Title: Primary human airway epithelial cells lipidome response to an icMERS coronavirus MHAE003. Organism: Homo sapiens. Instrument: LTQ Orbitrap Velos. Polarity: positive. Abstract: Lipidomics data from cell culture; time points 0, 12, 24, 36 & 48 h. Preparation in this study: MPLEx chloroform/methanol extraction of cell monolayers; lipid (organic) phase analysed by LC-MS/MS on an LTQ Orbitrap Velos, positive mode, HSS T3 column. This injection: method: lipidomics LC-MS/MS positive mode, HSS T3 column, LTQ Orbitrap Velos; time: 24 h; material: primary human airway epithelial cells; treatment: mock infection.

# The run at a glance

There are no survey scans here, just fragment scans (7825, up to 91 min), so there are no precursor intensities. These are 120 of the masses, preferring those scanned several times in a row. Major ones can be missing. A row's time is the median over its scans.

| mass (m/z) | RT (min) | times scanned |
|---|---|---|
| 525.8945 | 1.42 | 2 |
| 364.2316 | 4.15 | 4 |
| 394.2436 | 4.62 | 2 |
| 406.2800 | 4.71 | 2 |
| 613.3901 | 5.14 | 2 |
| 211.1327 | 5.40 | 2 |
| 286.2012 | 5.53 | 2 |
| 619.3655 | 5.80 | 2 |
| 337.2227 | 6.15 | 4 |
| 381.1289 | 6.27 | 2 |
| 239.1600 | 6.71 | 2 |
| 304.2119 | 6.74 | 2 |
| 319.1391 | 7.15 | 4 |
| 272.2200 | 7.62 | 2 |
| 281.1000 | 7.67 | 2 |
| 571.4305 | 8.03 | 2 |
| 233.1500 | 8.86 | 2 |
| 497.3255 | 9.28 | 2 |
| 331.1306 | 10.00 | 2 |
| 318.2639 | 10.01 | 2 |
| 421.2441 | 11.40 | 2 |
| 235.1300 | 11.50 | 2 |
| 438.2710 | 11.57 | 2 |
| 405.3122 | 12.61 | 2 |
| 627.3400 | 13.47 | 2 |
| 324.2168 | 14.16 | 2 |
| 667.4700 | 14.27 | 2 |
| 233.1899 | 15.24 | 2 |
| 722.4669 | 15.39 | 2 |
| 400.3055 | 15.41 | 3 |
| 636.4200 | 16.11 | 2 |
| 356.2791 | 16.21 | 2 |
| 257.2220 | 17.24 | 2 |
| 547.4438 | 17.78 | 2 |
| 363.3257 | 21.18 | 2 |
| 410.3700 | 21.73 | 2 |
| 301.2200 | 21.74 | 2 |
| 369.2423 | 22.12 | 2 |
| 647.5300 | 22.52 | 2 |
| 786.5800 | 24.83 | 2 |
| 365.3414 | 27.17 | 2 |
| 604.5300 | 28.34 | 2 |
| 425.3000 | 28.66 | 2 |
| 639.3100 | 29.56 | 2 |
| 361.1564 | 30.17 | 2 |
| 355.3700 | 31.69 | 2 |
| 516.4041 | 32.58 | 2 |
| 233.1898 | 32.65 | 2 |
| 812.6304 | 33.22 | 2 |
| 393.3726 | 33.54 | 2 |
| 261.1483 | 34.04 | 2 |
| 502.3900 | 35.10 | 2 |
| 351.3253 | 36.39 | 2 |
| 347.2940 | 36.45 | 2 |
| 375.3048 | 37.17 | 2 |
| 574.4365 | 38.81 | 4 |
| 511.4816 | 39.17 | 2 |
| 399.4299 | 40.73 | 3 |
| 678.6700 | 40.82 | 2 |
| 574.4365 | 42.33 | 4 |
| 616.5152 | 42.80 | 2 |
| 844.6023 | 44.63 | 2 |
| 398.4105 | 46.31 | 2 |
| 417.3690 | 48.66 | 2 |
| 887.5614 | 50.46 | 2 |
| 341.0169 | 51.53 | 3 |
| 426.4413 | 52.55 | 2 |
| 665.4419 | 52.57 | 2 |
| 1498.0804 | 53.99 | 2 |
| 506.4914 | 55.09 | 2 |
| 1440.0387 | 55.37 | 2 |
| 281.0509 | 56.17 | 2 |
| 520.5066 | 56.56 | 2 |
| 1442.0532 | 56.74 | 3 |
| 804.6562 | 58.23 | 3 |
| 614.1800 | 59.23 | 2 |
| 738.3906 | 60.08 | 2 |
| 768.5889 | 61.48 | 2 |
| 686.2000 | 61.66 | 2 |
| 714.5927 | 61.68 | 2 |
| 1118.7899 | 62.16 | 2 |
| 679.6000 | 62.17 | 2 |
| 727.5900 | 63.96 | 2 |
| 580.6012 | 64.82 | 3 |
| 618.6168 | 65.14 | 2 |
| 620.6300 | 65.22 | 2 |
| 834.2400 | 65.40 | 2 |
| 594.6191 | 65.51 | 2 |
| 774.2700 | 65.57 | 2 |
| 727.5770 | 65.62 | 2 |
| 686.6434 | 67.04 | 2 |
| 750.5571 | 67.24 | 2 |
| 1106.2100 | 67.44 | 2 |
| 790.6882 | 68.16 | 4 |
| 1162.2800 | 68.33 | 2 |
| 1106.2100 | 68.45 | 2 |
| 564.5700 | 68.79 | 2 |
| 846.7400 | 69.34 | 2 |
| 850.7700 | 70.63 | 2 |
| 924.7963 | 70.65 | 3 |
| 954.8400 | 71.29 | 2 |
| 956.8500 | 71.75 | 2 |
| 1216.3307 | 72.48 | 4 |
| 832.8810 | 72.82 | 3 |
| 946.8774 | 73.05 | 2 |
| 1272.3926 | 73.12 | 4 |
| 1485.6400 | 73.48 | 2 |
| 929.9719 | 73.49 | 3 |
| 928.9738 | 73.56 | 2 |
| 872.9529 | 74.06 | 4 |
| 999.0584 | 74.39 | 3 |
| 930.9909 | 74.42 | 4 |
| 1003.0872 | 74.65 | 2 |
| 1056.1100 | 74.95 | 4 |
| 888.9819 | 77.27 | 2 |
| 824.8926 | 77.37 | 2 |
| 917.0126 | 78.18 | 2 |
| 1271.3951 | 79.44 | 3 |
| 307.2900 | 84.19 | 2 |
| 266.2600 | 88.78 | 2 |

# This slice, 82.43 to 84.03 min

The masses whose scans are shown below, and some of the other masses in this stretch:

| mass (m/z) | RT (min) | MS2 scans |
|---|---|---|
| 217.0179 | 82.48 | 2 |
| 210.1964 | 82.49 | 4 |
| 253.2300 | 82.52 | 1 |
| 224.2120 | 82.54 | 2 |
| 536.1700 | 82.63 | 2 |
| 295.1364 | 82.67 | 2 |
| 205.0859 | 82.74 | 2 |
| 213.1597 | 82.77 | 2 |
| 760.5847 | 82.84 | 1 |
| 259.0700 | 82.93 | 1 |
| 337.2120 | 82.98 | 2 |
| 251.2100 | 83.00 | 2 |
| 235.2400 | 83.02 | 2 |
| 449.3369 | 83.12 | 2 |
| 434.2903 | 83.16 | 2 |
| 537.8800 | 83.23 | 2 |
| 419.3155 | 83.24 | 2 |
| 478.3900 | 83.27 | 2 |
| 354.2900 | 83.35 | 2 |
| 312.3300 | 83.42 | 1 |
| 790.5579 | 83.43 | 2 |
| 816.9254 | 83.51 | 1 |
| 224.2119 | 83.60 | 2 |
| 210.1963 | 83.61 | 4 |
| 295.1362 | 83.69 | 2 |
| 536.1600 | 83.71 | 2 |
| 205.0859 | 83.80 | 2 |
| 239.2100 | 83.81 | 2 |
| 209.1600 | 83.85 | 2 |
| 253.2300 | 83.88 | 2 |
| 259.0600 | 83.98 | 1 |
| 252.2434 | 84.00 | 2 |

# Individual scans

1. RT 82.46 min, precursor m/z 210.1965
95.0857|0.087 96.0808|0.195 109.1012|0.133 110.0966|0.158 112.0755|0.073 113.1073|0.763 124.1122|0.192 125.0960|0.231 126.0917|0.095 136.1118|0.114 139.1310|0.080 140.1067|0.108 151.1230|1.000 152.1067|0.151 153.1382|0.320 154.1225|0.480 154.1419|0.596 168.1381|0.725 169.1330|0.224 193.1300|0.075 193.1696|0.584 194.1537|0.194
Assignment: Ion C12H24N3+, likely [M+H]+ of C12H23N3; structure open. A better scan would help confirm this. Confidence 0.79.
Peak formulas, by exact mass:
- 95.0857 C7H11+
- 96.0808 C6H10N+
- 109.1012 C8H13+
- 110.0966 C7H12N+
- 113.1073 C6H13N2+ (C6H11N lost)
- 124.1122 C8H14N+ (C4H10N2 lost)
- 136.1118 C9H14N+ (C3H10N2 lost)
- 151.1230 C9H15N2+ (C3H9N lost)
- 153.1382 C9H17N2+ (C3H7N lost)
- 193.1696 C12H21N2+ (NH3 lost)

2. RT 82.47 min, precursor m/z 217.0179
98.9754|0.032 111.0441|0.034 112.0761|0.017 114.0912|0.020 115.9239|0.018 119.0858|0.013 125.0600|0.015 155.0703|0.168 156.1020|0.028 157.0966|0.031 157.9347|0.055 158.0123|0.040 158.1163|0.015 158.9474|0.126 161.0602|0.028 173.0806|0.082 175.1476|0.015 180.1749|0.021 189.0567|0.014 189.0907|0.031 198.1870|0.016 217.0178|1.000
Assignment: Small ions: 125.0600 C7H9O2+.

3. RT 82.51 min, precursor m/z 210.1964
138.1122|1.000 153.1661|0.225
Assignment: Composition C12H24N3+; not identified further. A better scan would help confirm this. Some main peaks are unassigned, so the spectrum may be mixed.

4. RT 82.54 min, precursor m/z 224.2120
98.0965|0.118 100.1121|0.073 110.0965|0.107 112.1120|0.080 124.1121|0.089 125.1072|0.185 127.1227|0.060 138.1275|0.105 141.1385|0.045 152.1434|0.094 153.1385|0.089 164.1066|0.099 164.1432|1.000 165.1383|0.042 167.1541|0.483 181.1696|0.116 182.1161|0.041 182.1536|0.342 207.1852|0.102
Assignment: Ion C13H26N3+, likely [M+H]+ of C13H25N3; structure open. Confidence 0.87.
Structure candidates for C13H25N3 [M+H]+, most likely first:
- CC(C)C1N2CC3(C)CN1CC(C)(C2)C3N 11%
- something else 89%
Peak formulas, by exact mass:
- 98.0965 C6H12N+
- 100.1121 C6H14N+
- 110.0965 C7H12N+
- 112.1120 C7H14N+
- 124.1121 C8H14N+
- 125.1072 C7H13N2+ (C6H13N lost)
- 127.1227 C7H15N2+ (C6H11N lost)
- 138.1275 C9H16N+ (C4H10N2 lost)
- 141.1385 C8H17N2+ (C5H9N lost)
- 152.1434 C10H18N+ (C3H8N2 lost)
- 153.1385 C9H17N2+ (C4H9N lost)
- 164.1432 C11H18N+ (C2H8N2 lost)
- 165.1383 C10H17N2+ (C3H9N lost)
- 167.1541 C10H19N2+ (C3H7N lost)
- 181.1696 C11H21N2+ (C2H5N lost)
- 207.1852 C13H23N2+ (NH3 lost)

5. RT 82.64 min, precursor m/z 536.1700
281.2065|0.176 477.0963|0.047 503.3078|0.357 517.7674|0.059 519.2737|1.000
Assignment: Reads as siloxane background ion. A better scan would help confirm this. Confidence 0.93.

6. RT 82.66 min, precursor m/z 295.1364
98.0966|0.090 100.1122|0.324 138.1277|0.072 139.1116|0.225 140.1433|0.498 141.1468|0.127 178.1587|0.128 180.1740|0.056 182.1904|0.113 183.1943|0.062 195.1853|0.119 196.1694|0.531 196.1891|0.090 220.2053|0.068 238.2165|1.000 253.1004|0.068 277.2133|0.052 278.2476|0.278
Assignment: Small ions: 100.1122 C6H14N+, 98.0966 C6H12N+.

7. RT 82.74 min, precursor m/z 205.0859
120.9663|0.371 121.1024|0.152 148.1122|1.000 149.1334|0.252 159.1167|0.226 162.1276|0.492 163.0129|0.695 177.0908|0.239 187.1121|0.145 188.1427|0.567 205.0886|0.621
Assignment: Ion formula probably C12H13O3+. The call may need more than this one scan.

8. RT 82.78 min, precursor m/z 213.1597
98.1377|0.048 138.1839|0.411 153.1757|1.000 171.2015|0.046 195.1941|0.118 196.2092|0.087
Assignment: Composition C11H21N2O2+; not identified further. A better scan would help confirm this. Some main peaks are unassigned, so the spectrum may be mixed.

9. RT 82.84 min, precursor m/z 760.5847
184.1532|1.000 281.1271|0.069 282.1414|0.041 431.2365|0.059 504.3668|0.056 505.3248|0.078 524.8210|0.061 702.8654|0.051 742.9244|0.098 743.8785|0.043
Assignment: Ion formula probably C42H83NO8P+. A better scan would help confirm this. Some main peaks are unassigned, so the spectrum may be mixed.

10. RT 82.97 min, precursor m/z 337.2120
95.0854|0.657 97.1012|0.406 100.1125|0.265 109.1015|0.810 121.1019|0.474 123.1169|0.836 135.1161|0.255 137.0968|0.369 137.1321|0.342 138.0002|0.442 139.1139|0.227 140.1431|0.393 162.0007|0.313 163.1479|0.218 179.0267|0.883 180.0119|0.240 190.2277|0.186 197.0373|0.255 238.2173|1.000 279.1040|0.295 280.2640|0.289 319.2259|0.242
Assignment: Small ions: 163.1479 C12H19+, 140.1431 C9H18N+, 137.1321 C10H17+, 137.0968 C9H13O+, 135.1161 C10H15+, 123.1169 C9H15+, 121.1019 C9H13+, 109.1015 C8H13+, 100.1125 C6H14N+, 97.1012 C7H13+, 95.0854 C7H11+.

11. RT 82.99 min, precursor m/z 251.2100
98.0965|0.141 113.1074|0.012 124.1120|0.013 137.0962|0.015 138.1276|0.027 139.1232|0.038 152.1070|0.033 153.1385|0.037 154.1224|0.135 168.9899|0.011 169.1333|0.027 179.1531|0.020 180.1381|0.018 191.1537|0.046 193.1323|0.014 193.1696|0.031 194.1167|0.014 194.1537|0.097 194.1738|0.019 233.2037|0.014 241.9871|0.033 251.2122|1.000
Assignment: Candidate ion formulas, none certain: C15H27N2O+, score 0.80. If right, neutral C15H26N2O, [M+H]+. If C15H27N2O+: fragments: 194.1537 C12H20NO+, 193.1696 C12H21N2+, 193.1323 C11H17N2O+, 191.1537 C12H19N2+, 180.1381 C11H18NO+, 179.1531 C11H19N2+, 169.1333 C9H17N2O+, 154.1224 C9H16NO+, 153.1385 C9H17N2+, 152.1070 C9H14NO+, 139.1232 C8H15N2+, 138.1276 C9H16N+, 137.0962 C9H13O+, 124.1120 C8H14N+, 113.1074 C6H13N2+, 98.0965 C6H12N+.

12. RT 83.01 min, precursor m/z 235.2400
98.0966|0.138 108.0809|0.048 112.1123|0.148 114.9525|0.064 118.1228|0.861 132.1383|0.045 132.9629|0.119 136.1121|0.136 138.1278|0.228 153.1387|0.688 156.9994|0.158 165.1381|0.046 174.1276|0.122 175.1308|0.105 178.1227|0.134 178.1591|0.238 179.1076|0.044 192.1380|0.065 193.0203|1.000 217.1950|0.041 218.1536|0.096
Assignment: The ion at 118.1228 would be the monomer if this is a proton-bound dimer. Small ions: 118.1228 C6H16NO+.

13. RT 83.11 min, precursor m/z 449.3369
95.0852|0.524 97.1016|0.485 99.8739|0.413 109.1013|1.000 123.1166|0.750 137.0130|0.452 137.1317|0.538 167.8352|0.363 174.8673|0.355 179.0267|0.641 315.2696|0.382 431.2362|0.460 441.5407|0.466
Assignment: Ion formula probably C26H45N2O4+. A better scan would help confirm this. Confidence 0.72.
Peak formulas, by exact mass:
- 95.0852 C7H11+
- 97.1016 C7H13+
- 109.1013 C8H13+
- 123.1166 C9H15+
- 137.1317 C10H17+
- 315.2696 C22H35O+

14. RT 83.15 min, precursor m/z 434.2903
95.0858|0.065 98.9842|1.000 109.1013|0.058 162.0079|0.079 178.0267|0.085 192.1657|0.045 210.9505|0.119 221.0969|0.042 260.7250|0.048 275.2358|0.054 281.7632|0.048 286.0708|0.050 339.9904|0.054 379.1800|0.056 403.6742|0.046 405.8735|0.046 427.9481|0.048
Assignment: Ion formula probably C25H40NO5+. A better scan would help confirm this. Some main peaks are unassigned, so the spectrum may be mixed.

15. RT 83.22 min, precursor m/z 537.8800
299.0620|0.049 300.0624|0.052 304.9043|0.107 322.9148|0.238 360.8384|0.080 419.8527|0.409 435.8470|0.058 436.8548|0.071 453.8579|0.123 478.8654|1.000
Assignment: Reads as inorganic or metal-containing ion. Confidence 0.80.

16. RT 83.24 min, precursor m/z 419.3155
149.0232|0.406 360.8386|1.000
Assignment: Ion C26H43O4+, likely [M+H]+ of C26H42O4; structure open. Some main peaks are unassigned, so the spectrum may be mixed.

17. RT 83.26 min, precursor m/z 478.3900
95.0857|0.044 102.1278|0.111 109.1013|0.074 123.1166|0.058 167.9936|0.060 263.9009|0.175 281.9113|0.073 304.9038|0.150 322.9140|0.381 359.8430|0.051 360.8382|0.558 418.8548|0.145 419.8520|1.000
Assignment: Small ions: 123.1166 C9H15+, 109.1013 C8H13+, 102.1278 C6H16N+.

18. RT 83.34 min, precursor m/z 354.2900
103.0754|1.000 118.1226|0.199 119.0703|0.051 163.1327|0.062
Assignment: Small ions: 119.0703 C5H11O3+, 118.1226 C6H16NO+.

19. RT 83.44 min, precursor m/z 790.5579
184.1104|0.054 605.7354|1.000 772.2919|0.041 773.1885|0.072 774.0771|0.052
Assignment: Composition C42H81NO10P+; not identified further. A better scan would help confirm this. Some main peaks are unassigned, so the spectrum may be mixed.

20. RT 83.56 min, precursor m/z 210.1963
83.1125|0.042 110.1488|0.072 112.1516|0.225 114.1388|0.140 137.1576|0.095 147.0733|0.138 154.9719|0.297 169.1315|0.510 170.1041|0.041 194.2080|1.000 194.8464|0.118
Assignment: Composition C12H24N3+; not identified further. A better scan would help confirm this. Some main peaks are unassigned, so the spectrum may be mixed.

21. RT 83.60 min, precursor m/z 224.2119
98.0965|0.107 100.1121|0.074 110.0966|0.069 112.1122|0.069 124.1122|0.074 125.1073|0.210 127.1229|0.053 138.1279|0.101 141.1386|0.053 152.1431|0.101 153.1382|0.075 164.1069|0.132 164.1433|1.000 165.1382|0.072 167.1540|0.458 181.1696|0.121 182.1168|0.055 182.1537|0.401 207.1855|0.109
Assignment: Ion C13H26N3+, likely [M+H]+ of C13H25N3; structure open. Confidence 0.87.
Structure candidates for C13H25N3 [M+H]+, most likely first:
- CC(C)C1N2CC3(C)CN1CC(C)(C2)C3N 11%
- something else 89%
Peak formulas, by exact mass:
- 98.0965 C6H12N+
- 100.1121 C6H14N+
- 110.0966 C7H12N+
- 112.1122 C7H14N+
- 124.1122 C8H14N+
- 125.1073 C7H13N2+ (C6H13N lost)
- 127.1229 C7H15N2+ (C6H11N lost)
- 138.1279 C9H16N+ (C4H10N2 lost)
- 141.1386 C8H17N2+ (C5H9N lost)
- 152.1431 C10H18N+ (C3H8N2 lost)
- 153.1382 C9H17N2+ (C4H9N lost)
- 164.1433 C11H18N+ (C2H8N2 lost)
- 165.1382 C10H17N2+ (C3H9N lost)
- 167.1540 C10H19N2+ (C3H7N lost)
- 181.1696 C11H21N2+ (C2H5N lost)
- 207.1855 C13H23N2+ (NH3 lost)

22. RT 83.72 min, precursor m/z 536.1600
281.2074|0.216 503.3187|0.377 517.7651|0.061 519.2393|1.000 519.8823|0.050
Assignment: Reads as siloxane background ion. A better scan would help confirm this. Confidence 0.93.

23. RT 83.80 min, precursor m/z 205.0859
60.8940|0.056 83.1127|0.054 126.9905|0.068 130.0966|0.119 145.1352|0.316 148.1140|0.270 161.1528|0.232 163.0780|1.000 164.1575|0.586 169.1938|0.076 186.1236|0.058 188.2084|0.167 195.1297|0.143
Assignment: Small ions: 130.0966 C5H12N3O+.

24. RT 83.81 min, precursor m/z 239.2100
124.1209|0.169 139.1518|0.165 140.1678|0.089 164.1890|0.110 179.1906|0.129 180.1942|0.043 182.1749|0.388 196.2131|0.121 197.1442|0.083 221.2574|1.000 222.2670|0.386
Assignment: Composition C14H27N2O+; not identified further. A better scan would help confirm this. Some main peaks are unassigned, so the spectrum may be mixed.

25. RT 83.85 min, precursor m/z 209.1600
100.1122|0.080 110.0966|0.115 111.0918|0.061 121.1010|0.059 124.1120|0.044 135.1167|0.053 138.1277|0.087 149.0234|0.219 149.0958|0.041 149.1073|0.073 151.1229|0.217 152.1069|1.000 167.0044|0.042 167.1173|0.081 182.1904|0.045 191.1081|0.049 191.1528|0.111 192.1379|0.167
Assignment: No confident match or formula.

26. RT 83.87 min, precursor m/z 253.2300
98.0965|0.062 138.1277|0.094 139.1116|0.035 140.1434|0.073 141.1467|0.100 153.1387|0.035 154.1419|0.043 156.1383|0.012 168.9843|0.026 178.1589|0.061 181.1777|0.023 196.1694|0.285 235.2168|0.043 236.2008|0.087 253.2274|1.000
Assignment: No confident match or formula.

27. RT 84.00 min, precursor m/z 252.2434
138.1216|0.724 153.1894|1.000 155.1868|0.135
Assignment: Composition C15H30N3+; not identified further. A better scan would help confirm this. Some main peaks are unassigned, so the spectrum may be mixed.

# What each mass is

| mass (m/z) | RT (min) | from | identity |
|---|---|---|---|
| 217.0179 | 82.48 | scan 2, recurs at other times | unassigned (perhaps background, or a peak's tail) |
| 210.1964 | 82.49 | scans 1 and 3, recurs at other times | probably C12H23N3 [M+H]+ (perhaps background, or a peak's tail) |
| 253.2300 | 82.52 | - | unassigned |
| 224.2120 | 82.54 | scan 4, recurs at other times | probably C13H25N3 [M+H]+ (perhaps background, or a peak's tail) |
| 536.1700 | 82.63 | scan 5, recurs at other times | probably a siloxane background ion (perhaps background, or a peak's tail) |
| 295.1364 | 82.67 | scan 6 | unassigned |
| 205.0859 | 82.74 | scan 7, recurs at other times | tentatively C12H13O3+ (perhaps background, or a peak's tail) |
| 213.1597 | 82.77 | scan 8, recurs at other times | probably C11H21N2O2+ (the spectrum may be mixed) (perhaps background, or a peak's tail) |
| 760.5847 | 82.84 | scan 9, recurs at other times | tentatively C42H83NO8P+ (the spectrum may be mixed) (perhaps background, or a peak's tail) |
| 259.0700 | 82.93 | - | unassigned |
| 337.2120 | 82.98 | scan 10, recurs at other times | unassigned (perhaps background, or a peak's tail) |
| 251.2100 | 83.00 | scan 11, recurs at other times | unassigned (perhaps background, or a peak's tail) |
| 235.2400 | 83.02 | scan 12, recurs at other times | unassigned (perhaps background, or a peak's tail) |
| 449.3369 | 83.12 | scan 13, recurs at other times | tentatively C26H45N2O4+ (perhaps background, or a peak's tail) |
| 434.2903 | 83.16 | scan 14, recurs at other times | tentatively C25H40NO5+ (the spectrum may be mixed) (perhaps background, or a peak's tail) |
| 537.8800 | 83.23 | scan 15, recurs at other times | probably an inorganic or metal-containing ion (perhaps background, or a peak's tail) |
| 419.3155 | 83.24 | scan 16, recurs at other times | probably C26H42O4 [M+H]+ (the spectrum may be mixed) (perhaps background, or a peak's tail) |
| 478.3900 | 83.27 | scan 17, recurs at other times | unassigned (perhaps background, or a peak's tail) |
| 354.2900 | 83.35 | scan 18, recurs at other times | unassigned (perhaps background, or a peak's tail) |
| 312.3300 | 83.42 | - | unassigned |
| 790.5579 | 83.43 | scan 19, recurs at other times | probably C42H81NO10P+ (the spectrum may be mixed) (perhaps background, or a peak's tail) |
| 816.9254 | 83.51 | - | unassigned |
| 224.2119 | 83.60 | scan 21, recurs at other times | probably C13H25N3 [M+H]+ (perhaps background, or a peak's tail) |
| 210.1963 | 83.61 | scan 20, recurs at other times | probably C12H24N3+ (the spectrum may be mixed) (perhaps background, or a peak's tail) |
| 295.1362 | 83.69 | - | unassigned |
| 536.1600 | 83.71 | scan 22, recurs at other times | probably a siloxane background ion (perhaps background, or a peak's tail) |
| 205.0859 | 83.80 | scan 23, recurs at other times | unassigned (perhaps background, or a peak's tail) |
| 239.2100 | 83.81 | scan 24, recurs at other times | probably C14H27N2O+ (the spectrum may be mixed) (perhaps background, or a peak's tail) |
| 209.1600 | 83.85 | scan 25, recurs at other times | unassigned (perhaps background, or a peak's tail) |
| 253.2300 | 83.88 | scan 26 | unassigned |
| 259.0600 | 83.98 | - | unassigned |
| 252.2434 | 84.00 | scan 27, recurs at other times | probably C15H30N3+ (the spectrum may be mixed) (perhaps background, or a peak's tail) |